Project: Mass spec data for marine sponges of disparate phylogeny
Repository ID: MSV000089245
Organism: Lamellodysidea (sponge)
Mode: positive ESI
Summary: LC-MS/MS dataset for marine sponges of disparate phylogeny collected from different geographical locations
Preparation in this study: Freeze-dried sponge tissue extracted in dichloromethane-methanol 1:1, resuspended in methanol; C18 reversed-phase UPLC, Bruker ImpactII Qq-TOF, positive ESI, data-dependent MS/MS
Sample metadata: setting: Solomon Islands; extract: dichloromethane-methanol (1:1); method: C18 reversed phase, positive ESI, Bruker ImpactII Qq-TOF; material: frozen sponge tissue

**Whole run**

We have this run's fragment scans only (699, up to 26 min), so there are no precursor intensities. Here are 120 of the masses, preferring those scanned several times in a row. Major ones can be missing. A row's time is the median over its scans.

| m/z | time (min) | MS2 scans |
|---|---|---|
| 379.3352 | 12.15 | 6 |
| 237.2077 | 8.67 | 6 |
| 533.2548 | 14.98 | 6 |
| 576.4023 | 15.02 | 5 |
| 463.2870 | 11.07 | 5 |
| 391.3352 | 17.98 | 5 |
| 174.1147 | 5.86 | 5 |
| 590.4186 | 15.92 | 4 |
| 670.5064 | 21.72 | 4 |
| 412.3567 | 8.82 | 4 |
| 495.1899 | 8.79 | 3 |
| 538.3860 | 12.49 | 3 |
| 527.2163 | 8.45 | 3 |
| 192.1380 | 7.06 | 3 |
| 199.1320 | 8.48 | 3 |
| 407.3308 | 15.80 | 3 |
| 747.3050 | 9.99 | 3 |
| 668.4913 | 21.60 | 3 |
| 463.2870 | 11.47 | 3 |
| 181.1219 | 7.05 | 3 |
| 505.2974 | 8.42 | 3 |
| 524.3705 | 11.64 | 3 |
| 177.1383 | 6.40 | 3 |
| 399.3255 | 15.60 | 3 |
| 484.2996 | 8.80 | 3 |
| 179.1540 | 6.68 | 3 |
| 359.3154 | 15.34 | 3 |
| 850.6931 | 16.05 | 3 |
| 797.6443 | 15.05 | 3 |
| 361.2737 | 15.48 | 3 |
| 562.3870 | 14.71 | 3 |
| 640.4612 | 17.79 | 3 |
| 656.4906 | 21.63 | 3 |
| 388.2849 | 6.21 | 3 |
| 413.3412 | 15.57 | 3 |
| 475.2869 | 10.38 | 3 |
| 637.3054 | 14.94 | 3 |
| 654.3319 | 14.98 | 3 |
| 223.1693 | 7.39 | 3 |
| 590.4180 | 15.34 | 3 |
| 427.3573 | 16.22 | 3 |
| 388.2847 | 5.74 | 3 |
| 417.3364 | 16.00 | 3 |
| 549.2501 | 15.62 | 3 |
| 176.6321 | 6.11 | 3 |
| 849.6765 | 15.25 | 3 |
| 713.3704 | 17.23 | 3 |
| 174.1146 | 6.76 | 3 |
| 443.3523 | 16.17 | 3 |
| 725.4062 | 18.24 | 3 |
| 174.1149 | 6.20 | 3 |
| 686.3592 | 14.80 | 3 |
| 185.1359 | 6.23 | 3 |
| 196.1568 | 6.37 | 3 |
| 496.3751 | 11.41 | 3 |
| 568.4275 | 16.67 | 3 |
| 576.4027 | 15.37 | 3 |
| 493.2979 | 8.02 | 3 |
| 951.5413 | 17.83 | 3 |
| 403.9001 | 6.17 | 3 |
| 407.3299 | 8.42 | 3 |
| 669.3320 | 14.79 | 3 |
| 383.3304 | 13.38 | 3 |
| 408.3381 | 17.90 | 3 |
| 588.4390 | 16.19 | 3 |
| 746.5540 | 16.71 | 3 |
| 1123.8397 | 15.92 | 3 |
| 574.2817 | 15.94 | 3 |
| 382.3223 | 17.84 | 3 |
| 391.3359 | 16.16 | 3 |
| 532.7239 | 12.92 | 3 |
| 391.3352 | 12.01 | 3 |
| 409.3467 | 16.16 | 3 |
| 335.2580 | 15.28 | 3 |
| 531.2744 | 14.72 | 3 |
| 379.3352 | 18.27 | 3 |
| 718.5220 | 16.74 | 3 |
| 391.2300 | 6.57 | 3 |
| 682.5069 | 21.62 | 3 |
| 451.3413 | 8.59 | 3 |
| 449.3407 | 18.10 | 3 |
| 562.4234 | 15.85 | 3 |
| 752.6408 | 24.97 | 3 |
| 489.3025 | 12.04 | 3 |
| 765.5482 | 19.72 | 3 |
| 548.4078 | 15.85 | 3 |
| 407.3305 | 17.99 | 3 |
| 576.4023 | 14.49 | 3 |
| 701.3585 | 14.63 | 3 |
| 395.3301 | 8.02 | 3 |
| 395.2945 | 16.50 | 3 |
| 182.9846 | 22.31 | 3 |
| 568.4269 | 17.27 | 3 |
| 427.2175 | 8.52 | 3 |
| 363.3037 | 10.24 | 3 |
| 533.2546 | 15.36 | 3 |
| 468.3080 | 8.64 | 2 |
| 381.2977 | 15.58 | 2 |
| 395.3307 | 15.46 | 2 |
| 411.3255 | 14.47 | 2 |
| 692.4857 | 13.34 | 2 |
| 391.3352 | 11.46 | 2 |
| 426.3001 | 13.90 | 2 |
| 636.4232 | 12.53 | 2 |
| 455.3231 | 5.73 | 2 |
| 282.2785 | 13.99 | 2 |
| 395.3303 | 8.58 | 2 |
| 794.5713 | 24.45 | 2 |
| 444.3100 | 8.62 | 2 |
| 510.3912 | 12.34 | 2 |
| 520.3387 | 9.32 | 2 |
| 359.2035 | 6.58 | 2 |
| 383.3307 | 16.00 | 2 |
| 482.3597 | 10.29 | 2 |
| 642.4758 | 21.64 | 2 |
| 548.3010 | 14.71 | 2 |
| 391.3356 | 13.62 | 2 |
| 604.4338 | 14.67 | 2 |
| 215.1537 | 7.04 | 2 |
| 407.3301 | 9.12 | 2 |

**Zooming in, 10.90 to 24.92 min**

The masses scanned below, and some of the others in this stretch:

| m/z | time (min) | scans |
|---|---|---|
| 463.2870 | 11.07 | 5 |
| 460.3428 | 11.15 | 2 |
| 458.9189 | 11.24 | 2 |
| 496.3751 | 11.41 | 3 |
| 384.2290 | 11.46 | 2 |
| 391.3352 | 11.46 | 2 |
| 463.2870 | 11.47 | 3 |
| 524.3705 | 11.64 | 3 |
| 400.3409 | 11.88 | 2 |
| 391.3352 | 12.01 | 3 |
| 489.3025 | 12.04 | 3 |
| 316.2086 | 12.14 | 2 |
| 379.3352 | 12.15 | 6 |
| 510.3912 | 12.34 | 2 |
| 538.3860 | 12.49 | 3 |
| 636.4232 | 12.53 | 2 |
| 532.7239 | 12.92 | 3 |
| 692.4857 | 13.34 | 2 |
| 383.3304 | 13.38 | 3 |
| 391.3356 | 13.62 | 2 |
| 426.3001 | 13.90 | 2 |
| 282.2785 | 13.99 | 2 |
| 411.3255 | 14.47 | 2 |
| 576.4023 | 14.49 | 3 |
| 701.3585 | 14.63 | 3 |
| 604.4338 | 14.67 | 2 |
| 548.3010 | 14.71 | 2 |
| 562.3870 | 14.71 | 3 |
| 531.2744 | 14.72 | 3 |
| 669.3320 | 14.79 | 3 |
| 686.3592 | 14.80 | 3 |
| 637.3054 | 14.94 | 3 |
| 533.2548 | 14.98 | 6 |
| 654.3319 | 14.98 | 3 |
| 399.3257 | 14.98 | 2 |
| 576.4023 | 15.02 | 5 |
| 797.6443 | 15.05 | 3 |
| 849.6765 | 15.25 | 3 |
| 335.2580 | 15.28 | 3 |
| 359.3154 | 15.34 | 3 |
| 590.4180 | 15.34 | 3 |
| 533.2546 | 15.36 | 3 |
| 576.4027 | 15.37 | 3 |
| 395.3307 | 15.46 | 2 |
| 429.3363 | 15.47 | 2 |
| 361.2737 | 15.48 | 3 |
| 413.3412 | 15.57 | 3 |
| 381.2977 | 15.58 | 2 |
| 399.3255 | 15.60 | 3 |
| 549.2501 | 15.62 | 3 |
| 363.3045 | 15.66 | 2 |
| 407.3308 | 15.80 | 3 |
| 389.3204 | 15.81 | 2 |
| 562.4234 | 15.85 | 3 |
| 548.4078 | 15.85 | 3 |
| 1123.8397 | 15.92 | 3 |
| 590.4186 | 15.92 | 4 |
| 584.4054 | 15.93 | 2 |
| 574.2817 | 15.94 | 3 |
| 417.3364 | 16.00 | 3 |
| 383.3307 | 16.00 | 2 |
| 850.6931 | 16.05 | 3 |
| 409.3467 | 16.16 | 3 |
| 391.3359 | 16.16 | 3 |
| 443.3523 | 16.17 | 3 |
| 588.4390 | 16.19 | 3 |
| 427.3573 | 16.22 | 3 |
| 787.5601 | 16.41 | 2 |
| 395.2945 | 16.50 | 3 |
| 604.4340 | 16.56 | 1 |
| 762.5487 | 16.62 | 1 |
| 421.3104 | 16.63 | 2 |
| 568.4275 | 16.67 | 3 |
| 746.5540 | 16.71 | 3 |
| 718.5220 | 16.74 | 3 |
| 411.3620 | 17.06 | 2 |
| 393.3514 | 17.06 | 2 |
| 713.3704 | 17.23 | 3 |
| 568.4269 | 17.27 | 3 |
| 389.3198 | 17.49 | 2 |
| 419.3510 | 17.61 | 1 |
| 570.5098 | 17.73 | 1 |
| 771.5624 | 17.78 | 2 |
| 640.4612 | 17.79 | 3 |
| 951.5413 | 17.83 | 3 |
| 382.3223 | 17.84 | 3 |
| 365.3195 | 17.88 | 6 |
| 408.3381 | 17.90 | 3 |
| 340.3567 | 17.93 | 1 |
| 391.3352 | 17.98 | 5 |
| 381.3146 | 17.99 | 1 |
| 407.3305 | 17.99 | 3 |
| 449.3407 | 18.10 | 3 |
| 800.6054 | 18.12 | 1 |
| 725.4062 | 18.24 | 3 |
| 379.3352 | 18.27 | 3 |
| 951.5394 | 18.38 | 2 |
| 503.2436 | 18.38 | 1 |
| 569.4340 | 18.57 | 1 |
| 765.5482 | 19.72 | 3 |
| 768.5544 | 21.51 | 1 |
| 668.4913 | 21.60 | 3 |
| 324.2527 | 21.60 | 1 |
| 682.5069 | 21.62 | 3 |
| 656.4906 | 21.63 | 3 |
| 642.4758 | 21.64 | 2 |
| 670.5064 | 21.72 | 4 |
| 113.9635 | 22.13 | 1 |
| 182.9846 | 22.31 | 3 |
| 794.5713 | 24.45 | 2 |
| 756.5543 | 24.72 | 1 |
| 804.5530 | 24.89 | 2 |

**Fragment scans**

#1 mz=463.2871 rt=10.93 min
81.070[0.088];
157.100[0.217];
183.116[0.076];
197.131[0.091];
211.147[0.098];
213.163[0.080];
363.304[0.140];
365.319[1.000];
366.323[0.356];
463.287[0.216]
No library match. No formula scored well. Small ions: 157.100 C12H13+, 81.070 C6H9+.

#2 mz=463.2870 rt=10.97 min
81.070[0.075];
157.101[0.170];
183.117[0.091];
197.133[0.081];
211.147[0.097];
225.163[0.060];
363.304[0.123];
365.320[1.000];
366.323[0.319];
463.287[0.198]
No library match. No formula scored well. Small ions: 157.101 C12H13+, 81.070 C6H9+.

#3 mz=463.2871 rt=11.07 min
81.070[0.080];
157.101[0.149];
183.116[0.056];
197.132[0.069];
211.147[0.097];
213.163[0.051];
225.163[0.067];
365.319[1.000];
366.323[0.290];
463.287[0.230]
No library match. Tentative formulas, best first: C27H43O4S+ 0.34. Small ions: 157.101 C12H13+, 81.070 C6H9+.

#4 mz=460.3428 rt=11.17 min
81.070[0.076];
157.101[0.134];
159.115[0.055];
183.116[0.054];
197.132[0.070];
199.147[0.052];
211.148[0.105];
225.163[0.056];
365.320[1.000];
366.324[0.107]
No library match. Tentative formulas, best first: C28H46NO4+ 0.26. Small ions: 157.101 C12H13+, 81.070 C6H9+.

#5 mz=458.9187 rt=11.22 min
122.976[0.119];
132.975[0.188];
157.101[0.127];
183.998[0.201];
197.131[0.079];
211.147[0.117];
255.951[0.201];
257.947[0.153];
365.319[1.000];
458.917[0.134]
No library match. No formula scored well. Small ions: 157.101 C12H13+.

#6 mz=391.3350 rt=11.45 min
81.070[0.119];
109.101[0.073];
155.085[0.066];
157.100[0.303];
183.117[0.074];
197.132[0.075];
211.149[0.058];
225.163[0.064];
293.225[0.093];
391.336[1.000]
Composition C29H43+; not identified further. Confidence 0.98. Likely class: Steroids and steroid derivatives.
Annotated peaks: 391.336: C29H43+ (precursor); 293.225: C22H29+ loss of C7H14; 225.163: C17H21+; 211.149: C16H19+; 197.132: C15H17+; 183.117: C14H15+; 157.100: C12H13+; 155.085: C12H11+; 109.101: C8H13+; 81.070: C6H9+

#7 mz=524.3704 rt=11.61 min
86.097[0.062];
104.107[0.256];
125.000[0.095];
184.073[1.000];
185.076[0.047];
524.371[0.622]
Level 3: LPC 18:0 | C26H54NO7P | [M+H]+.
Annotated peaks: 524.371: C26H55NO7P+ (precursor); 184.073: C5H15NO4P+; 125.000: C2H6O4P+; 104.107: C5H14NO+; 86.097: C5H12N+

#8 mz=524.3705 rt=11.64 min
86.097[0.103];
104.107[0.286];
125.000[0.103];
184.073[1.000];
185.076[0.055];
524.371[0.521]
Level 3: LPC 18:0 | C26H54NO7P | [M+H]+. Branching and the place of the chain on the backbone are not determined.
Annotated peaks: 524.371: C26H55NO7P+ (precursor); 184.073: C5H15NO4P+; 125.000: C2H6O4P+; 104.107: C5H14NO+; 86.097: C5H12N+

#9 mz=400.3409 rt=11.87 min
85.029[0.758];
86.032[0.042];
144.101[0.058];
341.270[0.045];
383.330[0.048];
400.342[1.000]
[M+H]+ of CAR 16:0, C23H45NO4 (rule-based lipid annotation). The spectrum gives chain length, not branching or attachment site.
Annotated peaks: 400.342: C23H46NO4+ (precursor); 144.101: C7H14NO2+; 85.029: C4H5O2+

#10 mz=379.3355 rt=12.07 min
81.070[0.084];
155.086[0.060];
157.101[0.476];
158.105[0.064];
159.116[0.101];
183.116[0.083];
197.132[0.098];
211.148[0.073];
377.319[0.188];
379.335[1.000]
Ion C28H43+, likely [M+H-2H2O]+ of C28H46O2; structure open. Confidence 0.73. Likely class: Steroids and steroid derivatives.
Annotated peaks: 379.335: C28H43+ (precursor); 211.148: C16H19+; 197.132: C15H17+; 183.116: C14H15+; 159.116: C12H15+; 157.101: C12H13+; 155.086: C12H11+; 81.070: C6H9+

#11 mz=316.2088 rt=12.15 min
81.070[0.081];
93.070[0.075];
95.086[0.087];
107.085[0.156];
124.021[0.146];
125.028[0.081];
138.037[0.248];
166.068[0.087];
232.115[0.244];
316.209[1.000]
Tentative composition C20H30NS+. Confidence 0.51.
Annotated peaks: 316.209: C20H30NS+ (precursor); 232.115: C14H18NS+ loss of C6H12; 166.068: C9H12NS+; 138.037: C7H8NS+; 124.021: C6H6NS+; 107.085: C8H11+; 95.086: C7H11+; 93.070: C7H9+; 81.070: C6H9+

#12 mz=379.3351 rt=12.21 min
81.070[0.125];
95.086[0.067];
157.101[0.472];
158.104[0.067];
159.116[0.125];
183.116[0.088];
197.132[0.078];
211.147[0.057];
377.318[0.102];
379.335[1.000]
Ion C28H43+, likely [M+H-2H2O]+ of C28H46O2; structure open. Confidence 0.74. Likely class: Steroids and steroid derivatives.
Annotated peaks: 379.335: C28H43+ (precursor); 211.147: C16H19+; 197.132: C15H17+; 183.116: C14H15+; 159.116: C12H15+; 157.101: C12H13+; 95.086: C7H11+; 81.070: C6H9+

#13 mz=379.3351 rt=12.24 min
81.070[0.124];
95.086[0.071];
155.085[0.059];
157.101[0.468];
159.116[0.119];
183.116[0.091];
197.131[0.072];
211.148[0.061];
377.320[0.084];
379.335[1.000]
Composition C28H43+; not identified further. Confidence 0.92. Likely class: Steroids and steroid derivatives.
Annotated peaks: 379.335: C28H43+ (precursor); 211.148: C16H19+; 183.116: C14H15+; 159.116: C12H15+; 157.101: C12H13+; 155.085: C12H11+; 95.086: C7H11+; 81.070: C6H9+

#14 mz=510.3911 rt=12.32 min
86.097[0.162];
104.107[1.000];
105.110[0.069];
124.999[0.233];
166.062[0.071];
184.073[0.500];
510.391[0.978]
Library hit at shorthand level: LPC O-18:0 | C26H56NO6P | [M+H]+. Belongs to ether lysophosphatidylcholine.
Annotated peaks: 510.391: C26H57NO6P+ (precursor); 184.073: C5H15NO4P+; 166.062: C5H13NO3P+; 124.999: C2H6O4P+; 104.107: C5H14NO+; 86.097: C5H12N+

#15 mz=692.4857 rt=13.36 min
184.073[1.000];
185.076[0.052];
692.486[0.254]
Composition C36H71NO9P+; not identified further. Confidence 0.97. Likely class: Glycerophospholipids.
Annotated peaks: 692.486: C36H71NO9P+ (precursor); 184.073: C5H15NO4P+

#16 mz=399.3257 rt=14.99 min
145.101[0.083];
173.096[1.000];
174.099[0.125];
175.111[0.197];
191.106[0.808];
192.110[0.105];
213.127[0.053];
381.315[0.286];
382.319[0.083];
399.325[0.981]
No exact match. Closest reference: Ergosterol peroxide, CC(C)C(C)C=CC(C)C1CCC2C1(C)CCC1C23C=CC2(CC(O)CCC12C)OO3 ([M+H-H2O]+ 411.3258), shifted by -12.0000 (-C). Ion formula C27H43O2+. The scaffold is a hypothesis.
Annotated peaks: 399.325: C27H43O2+ (precursor); 381.315: C27H41O+ loss of H2O; 213.127: C15H17O+; 191.106: C12H15O2+; 175.111: C12H15O+; 173.096: C12H13O+; 145.101: C11H13+

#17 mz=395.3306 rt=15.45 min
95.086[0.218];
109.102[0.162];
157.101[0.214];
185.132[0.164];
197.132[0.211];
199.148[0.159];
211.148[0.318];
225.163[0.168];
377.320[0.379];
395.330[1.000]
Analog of Ergosterol (CC(C)C(C)C=CC(C)C1CCC2C3=CC=C4CC(O)CCC4(C)C3CCC21C); mass difference -2.0157, -H2. So [M+H]+ of C28H42O. Likely change: two fewer hydrogens (one more ring or double bond). The scaffold is a hypothesis.
Annotated peaks: 395.330: C28H43O+ (precursor); 377.320: C28H41+ loss of H2O; 225.163: C17H21+; 211.148: C16H19+; 199.148: C15H19+; 197.132: C15H17+; 185.132: C14H17+; 157.101: C12H13+; 109.102: C8H13+; 95.086: C7H11+

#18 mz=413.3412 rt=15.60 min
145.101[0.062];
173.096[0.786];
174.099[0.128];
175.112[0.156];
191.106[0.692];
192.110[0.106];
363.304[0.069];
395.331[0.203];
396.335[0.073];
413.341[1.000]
Ion C28H45O2+, likely [M+H]+ of C28H44O2; structure open. Confidence 0.99. Likely class: Steroids and steroid derivatives.
Candidates for C28H44O2 [M+H]+, with the chance of each: CC(C)C(C)CCC(C)C1CCC2C3=C(CCC21C)C1(C)CCC(O)CC1=CC3=O (in silico) (20%); none of these (80%)
Annotated peaks: 413.341: C28H45O2+ (precursor); 395.331: C28H43O+ loss of H2O; 363.304: C27H39+; 191.106: C12H15O2+; 175.112: C12H15O+; 173.096: C12H13O+; 145.101: C11H13+

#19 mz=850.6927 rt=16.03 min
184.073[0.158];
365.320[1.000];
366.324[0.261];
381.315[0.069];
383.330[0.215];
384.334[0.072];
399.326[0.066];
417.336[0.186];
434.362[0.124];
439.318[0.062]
Composition C54H92NO6+; not identified further. Another ion of the same compound would help confirm this. Confidence 0.93.
Annotated peaks: 434.362: C27H48NO3+; 417.336: C27H45O3+; 399.326: C27H43O2+; 383.330: C27H43O+; 381.315: C27H41O+; 365.320: C27H41+

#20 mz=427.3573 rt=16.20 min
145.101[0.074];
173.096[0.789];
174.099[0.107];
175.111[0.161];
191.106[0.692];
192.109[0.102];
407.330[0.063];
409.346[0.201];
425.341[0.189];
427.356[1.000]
Ion C29H47O2+, likely [M+H]+ of C29H46O2; structure open. Confidence 0.96. Likely class: Steroids and steroid derivatives.
Candidates for C29H46O2 [M+H]+, with the chance of each: CCC(CCC(C)C1CCC2C3=C(CCC21C)C1(C)CCC(O)CC1=CC3=O)C(C)C (31%); none of these (69%)
Annotated peaks: 427.356: C29H47O2+ (precursor); 409.346: C29H45O+ loss of H2O; 191.106: C12H15O2+; 175.111: C12H15O+; 173.096: C12H13O+; 145.101: C11H13+

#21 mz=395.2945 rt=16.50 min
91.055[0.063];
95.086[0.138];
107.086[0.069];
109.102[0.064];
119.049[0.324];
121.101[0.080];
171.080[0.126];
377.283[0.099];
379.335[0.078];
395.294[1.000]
Level 4: C27H39O2+.
Annotated peaks: 395.294: C27H39O2+ (precursor); 377.283: C27H37O+ loss of H2O; 171.080: C12H11O+; 121.101: C9H13+; 119.049: C8H7O+; 109.102: C8H13+; 107.086: C8H11+; 95.086: C7H11+; 91.055: C7H7+

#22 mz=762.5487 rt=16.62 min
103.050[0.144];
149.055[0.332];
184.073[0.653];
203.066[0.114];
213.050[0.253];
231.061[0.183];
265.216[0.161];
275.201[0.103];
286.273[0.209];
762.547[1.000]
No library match. No formula scored well. Small ions: 103.050 C3H7N2O2+.

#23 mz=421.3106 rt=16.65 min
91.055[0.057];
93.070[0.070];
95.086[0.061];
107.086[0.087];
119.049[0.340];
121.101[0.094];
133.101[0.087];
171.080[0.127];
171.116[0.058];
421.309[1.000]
Composition C29H41O2+; not identified further. Confidence 0.96.
Annotated peaks: 421.309: C29H41O2+ (precursor); 171.116: C13H15+; 171.080: C12H11O+; 133.101: C10H13+; 121.101: C9H13+; 119.049: C8H7O+; 107.086: C8H11+; 95.086: C7H11+; 93.070: C7H9+; 91.055: C7H7+

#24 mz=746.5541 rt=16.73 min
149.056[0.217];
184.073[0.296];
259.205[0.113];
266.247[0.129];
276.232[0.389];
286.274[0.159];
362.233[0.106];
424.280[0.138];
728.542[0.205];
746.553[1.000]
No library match. No formula scored well. Precursor loses H2O to 728.542.

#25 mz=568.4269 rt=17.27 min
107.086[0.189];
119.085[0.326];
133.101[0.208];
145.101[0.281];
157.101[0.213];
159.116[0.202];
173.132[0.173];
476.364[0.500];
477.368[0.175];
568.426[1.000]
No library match. Tentative formulas, best first: C36H59NO2P+ 0.13. Small ions: 173.132 C13H17+, 159.116 C12H15+, 157.101 C12H13+, 145.101 C11H13+, 133.101 C10H13+, 119.085 C9H11+, 107.086 C8H11+.

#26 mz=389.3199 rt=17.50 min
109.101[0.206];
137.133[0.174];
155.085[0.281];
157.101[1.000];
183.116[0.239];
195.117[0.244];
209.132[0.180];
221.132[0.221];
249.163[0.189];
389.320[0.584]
Tentative composition C29H41+. Another ion of the same compound would help confirm this. Confidence 0.68.
Annotated peaks: 389.320: C29H41+ (precursor); 249.163: C19H21+; 221.132: C17H17+; 209.132: C16H17+; 195.117: C15H15+; 183.116: C14H15+; 157.101: C12H13+; 155.085: C12H11+; 137.133: C10H17+; 109.101: C8H13+

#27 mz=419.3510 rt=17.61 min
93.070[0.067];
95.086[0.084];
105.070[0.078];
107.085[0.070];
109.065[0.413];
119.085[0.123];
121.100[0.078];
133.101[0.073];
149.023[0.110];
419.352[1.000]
Composition C27H47O3+; not identified further. Confidence 0.99.
Annotated peaks: 419.352: C27H47O3+ (precursor); 133.101: C10H13+; 121.100: C9H13+; 119.085: C9H11+; 109.065: C7H9O+; 107.085: C8H11+; 105.070: C8H9+; 95.086: C7H11+; 93.070: C7H9+

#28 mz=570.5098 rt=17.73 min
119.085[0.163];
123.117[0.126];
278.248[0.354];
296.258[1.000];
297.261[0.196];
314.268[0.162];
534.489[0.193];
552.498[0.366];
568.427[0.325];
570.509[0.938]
Tentatively the lipid Cer 34:1;O4 (C34H67NO5, [M+H]+). Confidence 0.68.
Annotated peaks: 570.509: C34H68NO5+ (precursor); 552.498: C34H66NO4+ loss of H2O; 534.489: C34H64NO3+ loss of 2 H2O; 314.268: C18H36NO3+; 296.258: C18H34NO2+; 278.248: C18H32NO+; 123.117: C9H15+; 119.085: C9H11+

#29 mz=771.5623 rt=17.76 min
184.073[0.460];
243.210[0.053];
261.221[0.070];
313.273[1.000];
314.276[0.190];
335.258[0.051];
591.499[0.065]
Probably PC 34:4, C42H76NO8P, as [M+NH4]+. A better scan would help confirm this. Confidence 0.72.
Annotated peaks: 335.258: C21H35O3+; 313.273: C19H37O3+; 261.221: C18H29O+; 243.210: C18H27+; 184.073: C5H15NO4P+

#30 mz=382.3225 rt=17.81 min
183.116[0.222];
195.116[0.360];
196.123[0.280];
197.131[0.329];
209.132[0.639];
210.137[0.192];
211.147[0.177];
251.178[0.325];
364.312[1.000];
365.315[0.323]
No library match. No formula scored well. Precursor loses H2O to 364.312.

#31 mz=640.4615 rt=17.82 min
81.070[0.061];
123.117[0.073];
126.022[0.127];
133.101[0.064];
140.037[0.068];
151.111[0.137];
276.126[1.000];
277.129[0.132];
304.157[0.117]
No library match. No formula scored well. Small ions: 151.111 C10H15O+, 133.101 C10H13+, 123.117 C9H15+, 81.070 C6H9+.

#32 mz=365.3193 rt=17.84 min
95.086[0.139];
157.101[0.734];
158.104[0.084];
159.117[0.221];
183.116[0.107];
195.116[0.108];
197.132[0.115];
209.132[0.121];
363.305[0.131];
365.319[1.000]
Tentative composition C27H41+. Confidence 0.82.
Annotated peaks: 365.319: C27H41+ (precursor); 209.132: C16H17+; 197.132: C15H17+; 195.116: C15H15+; 183.116: C14H15+; 159.117: C12H15+; 157.101: C12H13+; 95.086: C7H11+

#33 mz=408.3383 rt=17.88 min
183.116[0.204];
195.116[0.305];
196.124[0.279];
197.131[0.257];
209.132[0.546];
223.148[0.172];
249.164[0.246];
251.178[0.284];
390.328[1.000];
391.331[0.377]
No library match. No formula scored well. Precursor loses H2O to 390.328.

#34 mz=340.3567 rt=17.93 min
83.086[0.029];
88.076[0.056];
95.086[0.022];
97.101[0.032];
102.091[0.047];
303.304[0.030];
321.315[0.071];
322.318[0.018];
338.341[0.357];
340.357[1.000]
Ion C22H46NO+, likely [M+H]+ of C22H45NO; structure open.

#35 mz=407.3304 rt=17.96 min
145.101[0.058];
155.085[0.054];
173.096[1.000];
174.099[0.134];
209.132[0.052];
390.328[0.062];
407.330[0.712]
Tentative composition C29H43O+. Confidence 0.82.
Candidates for C29H42O [M+H]+, with the chance of each: CCC(C=CC(C)C1CCC2C3=C(CCC21C)C1(C)CCC(=O)C=C1C=C3)C(C)C (43%); CC(CCC(C)C1CCC2C3=C(CCC21C)C1(C)CCC(=O)C=C1C=C3)C1CC1C (in silico) (4%); none of these (53%)
Annotated peaks: 407.330: C29H43O+ (precursor); 209.132: C16H17+; 173.096: C12H13O+; 155.085: C12H11+; 145.101: C11H13+

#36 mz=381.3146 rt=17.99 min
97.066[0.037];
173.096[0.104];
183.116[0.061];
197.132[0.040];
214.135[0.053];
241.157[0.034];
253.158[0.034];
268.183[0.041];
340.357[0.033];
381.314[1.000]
Tentative composition C27H41O+. This spectrum alone may not be enough to confirm it. Confidence 0.53.
Candidates, with the chance of each: Secalciferol, C=C1CCC(O)CC1=CC=C1CCCC2(C)C1CCC2C(C)CCC(O)C(C)(C)O as [M+H-2H2O]+ (8%); C=C(C)CC=CC(C)C1CCC2C3=CC=C4CC(O)CCC4(C)C3CCC21C as [M+H]+ (7%); 22,25-dihydroxyvitamin D3, C=C1CCC(O)CC1=CC=C1CCCC2(C)C1CCC2C(C)C(O)CCC(C)(C)O as [M+H-2H2O]+ (3%); CC(C=CC1CC1C)C1CCC2C3=CC=C4CC(O)CCC4(C)C3CCC21C as [M+H]+ (3%); none of these (79%)
Annotated peaks: 381.314: C27H41O+ (precursor); 268.183: C19H24O+•; 253.158: C18H21O+; 214.135: C15H18O+•; 197.132: C15H17+; 183.116: C14H15+; 173.096: C12H13O+; 97.066: C6H9O+

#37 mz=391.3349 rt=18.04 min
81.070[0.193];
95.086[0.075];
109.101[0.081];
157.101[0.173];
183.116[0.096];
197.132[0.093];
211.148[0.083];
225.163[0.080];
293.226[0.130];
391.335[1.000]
Tentative composition C29H43+. Confidence 0.76. Likely class: Steroids and steroid derivatives.
Annotated peaks: 391.335: C29H43+ (precursor); 293.226: C22H29+ loss of C7H14; 225.163: C17H21+; 211.148: C16H19+; 197.132: C15H17+; 183.116: C14H15+; 157.101: C12H13+; 109.101: C8H13+; 95.086: C7H11+; 81.070: C6H9+

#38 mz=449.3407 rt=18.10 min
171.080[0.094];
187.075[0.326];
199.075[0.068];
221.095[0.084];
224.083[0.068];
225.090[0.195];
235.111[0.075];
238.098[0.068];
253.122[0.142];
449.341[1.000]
Tentative composition C31H45O2+. Confidence 0.88. Likely class: Prenol lipids.
Annotated peaks: 449.341: C31H45O2+ (precursor); 253.122: C17H17O2+; 238.098: C16H14O2+•; 235.111: C17H15O+; 225.090: C15H13O2+; 224.083: C15H12O2+•; 221.095: C16H13O+; 199.075: C13H11O2+; 187.075: C12H11O2+; 171.080: C12H11O+

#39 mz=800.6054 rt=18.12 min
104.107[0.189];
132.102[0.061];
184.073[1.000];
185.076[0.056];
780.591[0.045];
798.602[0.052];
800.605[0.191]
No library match. No formula scored well. Small ions: 132.102 C6H14NO2+, 104.107 C5H14NO+. Commonly read as 104.107 (choline), though other structures fit.

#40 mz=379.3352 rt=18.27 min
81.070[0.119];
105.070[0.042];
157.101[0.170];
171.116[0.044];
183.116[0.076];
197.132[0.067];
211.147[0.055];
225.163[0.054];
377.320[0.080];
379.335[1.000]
Composition C28H43+; not identified further. Confidence 0.92. Likely class: Steroids and steroid derivatives.
Annotated peaks: 379.335: C28H43+ (precursor); 225.163: C17H21+; 211.147: C16H19+; 197.132: C15H17+; 183.116: C14H15+; 171.116: C13H15+; 157.101: C12H13+; 105.070: C8H9+; 81.070: C6H9+

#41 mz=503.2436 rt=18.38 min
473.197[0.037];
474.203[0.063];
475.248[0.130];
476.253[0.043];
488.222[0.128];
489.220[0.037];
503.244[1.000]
Tentative composition C32H31N4O2+. Confidence 0.65.
Annotated peaks: 503.244: C32H31N4O2+ (precursor); 488.222: C31H28N4O2+•; 475.248: C31H31N4O+ loss of CO; 474.203: C30H26N4O2+•; 473.197: C30H25N4O2+ loss of C2H6

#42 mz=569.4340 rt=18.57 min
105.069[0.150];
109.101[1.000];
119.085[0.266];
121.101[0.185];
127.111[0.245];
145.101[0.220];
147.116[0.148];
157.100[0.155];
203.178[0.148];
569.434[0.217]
Ion C40H57O2+, likely [M+H]+ of C40H56O2; structure open. Confidence 0.93. Likely class: Prenol lipids.
Annotated peaks: 569.434: C40H57O2+ (precursor); 157.100: C12H13+; 147.116: C11H15+; 145.101: C11H13+; 127.111: C8H15O+; 121.101: C9H13+; 119.085: C9H11+; 109.101: C8H13+; 105.069: C8H9+

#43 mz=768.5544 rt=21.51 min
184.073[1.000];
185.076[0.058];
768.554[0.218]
Tentative composition C43H79NO8P+.
Annotated peaks: 768.554: C43H79NO8P+ (precursor); 184.073: C5H15NO4P+

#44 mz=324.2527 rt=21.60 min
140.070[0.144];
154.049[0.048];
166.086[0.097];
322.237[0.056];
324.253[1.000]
Tentative composition C19H34NO3+. Confidence 0.76.
Annotated peaks: 324.253: C19H34NO3+ (precursor); 166.086: C9H12NO2+; 154.049: C7H8NO3+; 140.070: C7H10NO2+

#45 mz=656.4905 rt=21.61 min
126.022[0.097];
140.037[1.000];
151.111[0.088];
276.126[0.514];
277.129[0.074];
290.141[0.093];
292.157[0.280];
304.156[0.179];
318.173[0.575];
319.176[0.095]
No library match. No formula scored well.

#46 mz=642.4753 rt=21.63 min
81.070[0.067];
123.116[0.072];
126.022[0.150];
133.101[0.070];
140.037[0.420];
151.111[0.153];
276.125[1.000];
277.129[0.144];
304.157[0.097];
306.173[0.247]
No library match. No formula scored well. Small ions: 151.111 C10H15O+, 133.101 C10H13+, 123.116 C9H15+, 81.070 C6H9+.

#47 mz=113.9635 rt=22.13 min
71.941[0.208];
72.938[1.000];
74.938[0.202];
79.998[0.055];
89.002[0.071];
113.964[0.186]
Reads as inorganic or metal-containing ion. Confidence 0.80.

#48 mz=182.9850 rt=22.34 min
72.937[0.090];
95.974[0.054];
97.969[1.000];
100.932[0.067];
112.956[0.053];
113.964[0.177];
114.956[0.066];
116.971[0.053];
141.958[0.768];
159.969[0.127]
Reads as inorganic or metal-containing ion. Confidence 0.80.

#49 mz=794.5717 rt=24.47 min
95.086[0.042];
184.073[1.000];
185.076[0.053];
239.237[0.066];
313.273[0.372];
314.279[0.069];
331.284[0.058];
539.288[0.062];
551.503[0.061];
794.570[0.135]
Tentative composition C45H81NO8P+. A better scan would help confirm this. Confidence 0.82.
Annotated peaks: 794.570: C45H81NO8P+ (precursor); 551.503: C35H67O4+; 331.284: C19H39O4+; 313.273: C19H37O3+; 239.237: C16H31O+; 184.073: C5H15NO4P+; 95.086: C7H11+

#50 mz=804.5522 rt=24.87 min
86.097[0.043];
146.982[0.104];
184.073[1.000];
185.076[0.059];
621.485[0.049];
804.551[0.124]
Lipid PC 38:7 (C46H78NO8P, [M+H]+); chains and positions are not fixed. Confidence 0.94.
Annotated peaks: 804.551: C46H79NO8P+ (precursor); 184.073: C5H15NO4P+; 86.097: C5H12N+

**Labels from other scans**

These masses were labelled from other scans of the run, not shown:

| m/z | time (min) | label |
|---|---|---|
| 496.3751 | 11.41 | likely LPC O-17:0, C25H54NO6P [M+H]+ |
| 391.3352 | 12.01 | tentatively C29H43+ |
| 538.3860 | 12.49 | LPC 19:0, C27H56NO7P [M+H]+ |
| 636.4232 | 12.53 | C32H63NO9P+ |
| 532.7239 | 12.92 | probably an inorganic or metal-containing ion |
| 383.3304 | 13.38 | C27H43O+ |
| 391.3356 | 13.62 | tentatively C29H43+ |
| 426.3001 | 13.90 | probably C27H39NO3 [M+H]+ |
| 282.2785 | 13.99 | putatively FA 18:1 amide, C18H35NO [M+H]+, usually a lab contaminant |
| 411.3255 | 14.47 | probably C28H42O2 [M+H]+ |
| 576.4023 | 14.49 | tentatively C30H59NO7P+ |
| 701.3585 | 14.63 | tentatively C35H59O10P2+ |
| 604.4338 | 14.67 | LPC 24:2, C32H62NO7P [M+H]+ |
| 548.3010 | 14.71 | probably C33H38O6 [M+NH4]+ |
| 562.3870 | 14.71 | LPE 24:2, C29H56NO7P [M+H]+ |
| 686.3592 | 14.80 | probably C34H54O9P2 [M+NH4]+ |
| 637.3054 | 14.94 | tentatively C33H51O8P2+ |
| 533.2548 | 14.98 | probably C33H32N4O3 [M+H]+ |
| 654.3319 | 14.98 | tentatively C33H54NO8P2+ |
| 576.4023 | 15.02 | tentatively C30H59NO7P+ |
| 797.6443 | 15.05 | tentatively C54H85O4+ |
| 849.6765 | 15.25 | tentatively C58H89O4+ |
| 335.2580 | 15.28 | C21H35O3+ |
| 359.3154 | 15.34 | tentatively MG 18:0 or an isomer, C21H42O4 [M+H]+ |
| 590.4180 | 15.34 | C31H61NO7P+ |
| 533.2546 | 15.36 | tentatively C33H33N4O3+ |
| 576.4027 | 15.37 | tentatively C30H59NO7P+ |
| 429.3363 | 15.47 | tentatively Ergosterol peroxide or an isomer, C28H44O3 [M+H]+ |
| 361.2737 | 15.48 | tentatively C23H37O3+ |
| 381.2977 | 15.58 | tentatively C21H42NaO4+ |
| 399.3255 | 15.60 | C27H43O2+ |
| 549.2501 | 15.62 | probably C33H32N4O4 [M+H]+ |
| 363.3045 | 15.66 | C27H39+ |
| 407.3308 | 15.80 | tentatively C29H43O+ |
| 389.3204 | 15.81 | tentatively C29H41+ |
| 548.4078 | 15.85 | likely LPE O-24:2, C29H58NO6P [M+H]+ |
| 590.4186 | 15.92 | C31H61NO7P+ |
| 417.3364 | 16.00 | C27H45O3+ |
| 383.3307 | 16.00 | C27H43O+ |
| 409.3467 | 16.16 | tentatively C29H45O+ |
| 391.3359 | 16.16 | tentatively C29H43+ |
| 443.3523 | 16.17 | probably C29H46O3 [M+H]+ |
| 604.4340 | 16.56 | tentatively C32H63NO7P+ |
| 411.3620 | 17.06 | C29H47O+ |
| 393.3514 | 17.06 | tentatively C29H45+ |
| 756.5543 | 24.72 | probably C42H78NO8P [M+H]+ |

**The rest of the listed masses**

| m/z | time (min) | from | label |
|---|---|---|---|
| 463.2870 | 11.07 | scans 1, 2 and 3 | no label |
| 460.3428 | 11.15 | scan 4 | no label |
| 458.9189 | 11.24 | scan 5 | no label |
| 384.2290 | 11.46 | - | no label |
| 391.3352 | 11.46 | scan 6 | C29H43+ |
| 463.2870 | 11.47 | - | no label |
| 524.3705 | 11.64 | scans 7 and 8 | LPC 18:0, C26H54NO7P [M+H]+ |
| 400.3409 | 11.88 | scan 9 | CAR 16:0, C23H45NO4 [M+H]+ |
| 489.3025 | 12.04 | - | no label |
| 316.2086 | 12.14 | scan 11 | tentatively C20H30NS+ |
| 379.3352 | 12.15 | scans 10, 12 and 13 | probably C28H46O2 [M+H-2H2O]+ |
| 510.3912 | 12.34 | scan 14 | putatively LPC O-18:0, C26H56NO6P [M+H]+ |
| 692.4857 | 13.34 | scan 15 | C36H71NO9P+ |
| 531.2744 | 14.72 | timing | probably [M+H]+ of the molecule that gives 548.3010 (C33H38O6) |
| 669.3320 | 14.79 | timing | probably [M+H]+ of the molecule that gives 686.3592 (C34H54O9P2) |
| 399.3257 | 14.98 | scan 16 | C27H43O2+ |
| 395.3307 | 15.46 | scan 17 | probably C28H42O [M+H]+ |
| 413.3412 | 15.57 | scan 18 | probably C28H44O2 [M+H]+ |
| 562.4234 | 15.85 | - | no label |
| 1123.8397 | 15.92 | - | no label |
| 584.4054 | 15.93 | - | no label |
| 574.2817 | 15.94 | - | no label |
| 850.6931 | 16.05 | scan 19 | probably C54H92NO6+ |
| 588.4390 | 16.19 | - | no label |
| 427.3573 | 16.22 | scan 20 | probably C29H46O2 [M+H]+ |
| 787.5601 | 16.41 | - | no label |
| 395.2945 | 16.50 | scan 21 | C27H39O2+ |
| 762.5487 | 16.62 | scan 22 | no label |
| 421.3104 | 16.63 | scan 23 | C29H41O2+ |
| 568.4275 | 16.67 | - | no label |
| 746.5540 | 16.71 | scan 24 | no label |
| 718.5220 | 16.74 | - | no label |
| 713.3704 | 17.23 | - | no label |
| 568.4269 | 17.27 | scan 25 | no label |
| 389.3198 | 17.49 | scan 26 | tentatively C29H41+ |
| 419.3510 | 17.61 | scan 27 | C27H47O3+ |
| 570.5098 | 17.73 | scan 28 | tentatively Cer 34:1;O4, C34H67NO5 [M+H]+ |
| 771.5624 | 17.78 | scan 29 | likely PC 34:4, C42H76NO8P [M+NH4]+ |
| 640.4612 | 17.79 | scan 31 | no label |
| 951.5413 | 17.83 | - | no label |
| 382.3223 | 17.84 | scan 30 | no label |
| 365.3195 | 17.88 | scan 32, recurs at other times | tentatively C27H41+ (perhaps background, or a peak's tail) |
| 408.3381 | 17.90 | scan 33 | no label |
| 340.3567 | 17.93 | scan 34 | probably C22H45NO [M+H]+ |
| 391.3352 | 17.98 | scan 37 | tentatively C29H43+ |
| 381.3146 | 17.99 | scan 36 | tentatively C27H41O+ |
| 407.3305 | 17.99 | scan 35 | tentatively C29H43O+ |
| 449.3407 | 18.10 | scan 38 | tentatively C31H45O2+ |
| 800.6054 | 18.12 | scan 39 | no label |
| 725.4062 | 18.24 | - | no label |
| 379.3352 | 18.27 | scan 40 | C28H43+ |
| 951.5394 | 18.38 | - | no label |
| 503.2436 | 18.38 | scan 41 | tentatively C32H31N4O2+ |
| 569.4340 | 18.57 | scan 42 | probably C40H56O2 [M+H]+ |
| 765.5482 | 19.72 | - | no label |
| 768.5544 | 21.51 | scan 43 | tentatively C43H79NO8P+ |
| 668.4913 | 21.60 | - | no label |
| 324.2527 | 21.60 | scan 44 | tentatively C19H34NO3+ |
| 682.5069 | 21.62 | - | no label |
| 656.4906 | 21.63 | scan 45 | no label |
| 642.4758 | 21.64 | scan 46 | no label |
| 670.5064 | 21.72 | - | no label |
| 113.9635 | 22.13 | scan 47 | probably an inorganic or metal-containing ion |
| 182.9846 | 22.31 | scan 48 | probably an inorganic or metal-containing ion |
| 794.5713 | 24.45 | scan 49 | tentatively C45H81NO8P+ |
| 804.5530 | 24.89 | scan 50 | PC 38:7, C46H78NO8P [M+H]+ |

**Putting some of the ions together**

- At 14.71 min, 2 masses probably come from one molecule, C33H38O6: 548.3010 [M+NH4]+ and 531.2744 [M+H]+.
- At 14.80 min, 2 masses probably come from one molecule, C34H54O9P2: 686.3592 [M+NH4]+ and 669.3320 [M+H]+.